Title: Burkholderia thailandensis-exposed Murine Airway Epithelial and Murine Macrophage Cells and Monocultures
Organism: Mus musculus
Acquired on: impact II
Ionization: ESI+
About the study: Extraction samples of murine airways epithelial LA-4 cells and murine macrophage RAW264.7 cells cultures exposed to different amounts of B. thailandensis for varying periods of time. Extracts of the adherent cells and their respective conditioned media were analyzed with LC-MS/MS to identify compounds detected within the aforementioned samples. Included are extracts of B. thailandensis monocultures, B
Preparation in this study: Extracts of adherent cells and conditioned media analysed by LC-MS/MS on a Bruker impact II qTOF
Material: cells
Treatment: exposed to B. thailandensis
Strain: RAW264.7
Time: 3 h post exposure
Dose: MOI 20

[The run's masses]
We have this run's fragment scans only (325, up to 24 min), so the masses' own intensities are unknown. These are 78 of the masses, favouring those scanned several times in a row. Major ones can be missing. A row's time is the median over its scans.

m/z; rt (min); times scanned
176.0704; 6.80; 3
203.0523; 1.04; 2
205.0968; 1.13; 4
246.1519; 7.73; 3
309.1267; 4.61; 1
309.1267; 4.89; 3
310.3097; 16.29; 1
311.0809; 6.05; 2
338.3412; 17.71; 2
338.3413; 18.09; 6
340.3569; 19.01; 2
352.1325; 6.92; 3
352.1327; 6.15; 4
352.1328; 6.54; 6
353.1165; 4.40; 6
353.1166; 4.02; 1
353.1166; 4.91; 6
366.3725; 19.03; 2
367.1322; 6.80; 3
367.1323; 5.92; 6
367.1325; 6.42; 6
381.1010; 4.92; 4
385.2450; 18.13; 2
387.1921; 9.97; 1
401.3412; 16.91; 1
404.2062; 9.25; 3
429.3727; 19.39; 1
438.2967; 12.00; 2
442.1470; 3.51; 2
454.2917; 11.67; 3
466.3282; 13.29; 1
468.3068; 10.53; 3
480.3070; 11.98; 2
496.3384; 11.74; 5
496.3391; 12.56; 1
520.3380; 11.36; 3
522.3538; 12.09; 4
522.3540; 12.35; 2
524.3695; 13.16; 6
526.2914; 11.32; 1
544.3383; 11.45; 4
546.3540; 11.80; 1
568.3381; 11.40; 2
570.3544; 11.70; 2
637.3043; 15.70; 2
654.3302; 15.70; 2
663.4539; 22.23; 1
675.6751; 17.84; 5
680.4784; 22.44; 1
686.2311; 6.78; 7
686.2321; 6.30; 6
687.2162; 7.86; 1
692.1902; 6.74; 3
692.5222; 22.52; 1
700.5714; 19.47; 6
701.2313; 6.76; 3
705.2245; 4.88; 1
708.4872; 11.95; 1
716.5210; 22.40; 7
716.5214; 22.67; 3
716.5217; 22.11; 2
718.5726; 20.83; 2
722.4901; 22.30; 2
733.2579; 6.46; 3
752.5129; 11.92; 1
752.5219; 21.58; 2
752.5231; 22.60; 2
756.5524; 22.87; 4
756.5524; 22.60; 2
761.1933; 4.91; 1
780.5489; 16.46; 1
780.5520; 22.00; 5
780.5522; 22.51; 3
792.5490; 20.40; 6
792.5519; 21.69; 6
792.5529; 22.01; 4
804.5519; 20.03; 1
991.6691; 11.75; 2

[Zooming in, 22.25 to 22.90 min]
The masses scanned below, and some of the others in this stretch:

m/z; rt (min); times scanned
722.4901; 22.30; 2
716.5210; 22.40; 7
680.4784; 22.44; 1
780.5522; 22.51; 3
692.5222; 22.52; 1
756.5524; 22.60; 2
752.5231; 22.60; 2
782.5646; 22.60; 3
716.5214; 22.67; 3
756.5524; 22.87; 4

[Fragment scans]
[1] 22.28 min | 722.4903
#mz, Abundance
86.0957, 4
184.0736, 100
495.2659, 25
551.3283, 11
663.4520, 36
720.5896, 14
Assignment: Candidate ion formulas, none certain: C51H64NO2+, score 0.12. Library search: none.

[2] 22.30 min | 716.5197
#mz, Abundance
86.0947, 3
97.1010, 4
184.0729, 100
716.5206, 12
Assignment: Ion C39H75NO8P+, likely [M+H]+ of C39H74NO8P; structure open. Estimated probability 0.92.

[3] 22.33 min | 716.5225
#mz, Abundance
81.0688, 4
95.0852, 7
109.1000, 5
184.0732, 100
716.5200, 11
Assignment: Fragments: 109.1000 C8H13+, 95.0852 C7H11+. Composition C39H75NO8P+; not identified further.

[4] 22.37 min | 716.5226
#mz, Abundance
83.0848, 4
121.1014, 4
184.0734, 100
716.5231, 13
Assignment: Composition C39H75NO8P+; not identified further. A better scan would help confirm this.

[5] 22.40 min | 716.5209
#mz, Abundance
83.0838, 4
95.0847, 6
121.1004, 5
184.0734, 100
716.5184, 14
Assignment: Composition C39H75NO8P+; not identified further.

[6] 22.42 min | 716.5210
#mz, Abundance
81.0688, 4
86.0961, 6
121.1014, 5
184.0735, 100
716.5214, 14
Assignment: Ion C39H75NO8P+, likely [M+H]+ of C39H74NO8P; structure open. Estimated probability 0.94.

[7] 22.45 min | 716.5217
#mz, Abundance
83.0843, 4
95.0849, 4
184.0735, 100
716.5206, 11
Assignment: Assigned product ions: 95.0849 C7H11+, 83.0843 C6H11+. Tentative composition C39H75NO8P+. Estimated probability 0.78.

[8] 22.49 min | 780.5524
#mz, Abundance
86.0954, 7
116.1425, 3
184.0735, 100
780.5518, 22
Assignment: Composition C44H79NO8P+; not identified further.

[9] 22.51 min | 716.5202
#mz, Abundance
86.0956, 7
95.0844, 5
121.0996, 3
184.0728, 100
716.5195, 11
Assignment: Fragment formulas: 95.0844 C7H11+, 86.0956 C5H12N+. Ion C39H75NO8P+, likely [M+H]+ of C39H74NO8P; structure open. Estimated probability 0.94.

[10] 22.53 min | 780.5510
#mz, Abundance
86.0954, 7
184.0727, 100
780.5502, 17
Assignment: Tentative composition C44H79NO8P+. Estimated probability 0.90.

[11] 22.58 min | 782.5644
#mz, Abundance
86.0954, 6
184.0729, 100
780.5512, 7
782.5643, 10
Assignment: Ion C44H81NO8P+, likely [M+H]+ of C44H80NO8P; structure open. Estimated probability 0.90.

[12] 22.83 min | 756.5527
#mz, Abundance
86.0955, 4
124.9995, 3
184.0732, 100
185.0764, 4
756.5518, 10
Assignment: Tentative composition C42H79NO8P+. A better scan would help confirm this.

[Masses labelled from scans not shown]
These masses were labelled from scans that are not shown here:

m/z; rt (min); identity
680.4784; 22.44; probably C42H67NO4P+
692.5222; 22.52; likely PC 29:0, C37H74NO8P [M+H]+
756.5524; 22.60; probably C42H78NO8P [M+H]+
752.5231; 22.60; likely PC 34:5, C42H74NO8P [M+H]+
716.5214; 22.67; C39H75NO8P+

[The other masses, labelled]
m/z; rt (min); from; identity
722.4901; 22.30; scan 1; unassigned
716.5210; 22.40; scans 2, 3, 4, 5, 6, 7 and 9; probably C39H74NO8P [M+H]+
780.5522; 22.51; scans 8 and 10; probably C44H79NO8P+
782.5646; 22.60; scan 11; probably C44H80NO8P [M+H]+
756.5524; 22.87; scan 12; tentatively C42H79NO8P+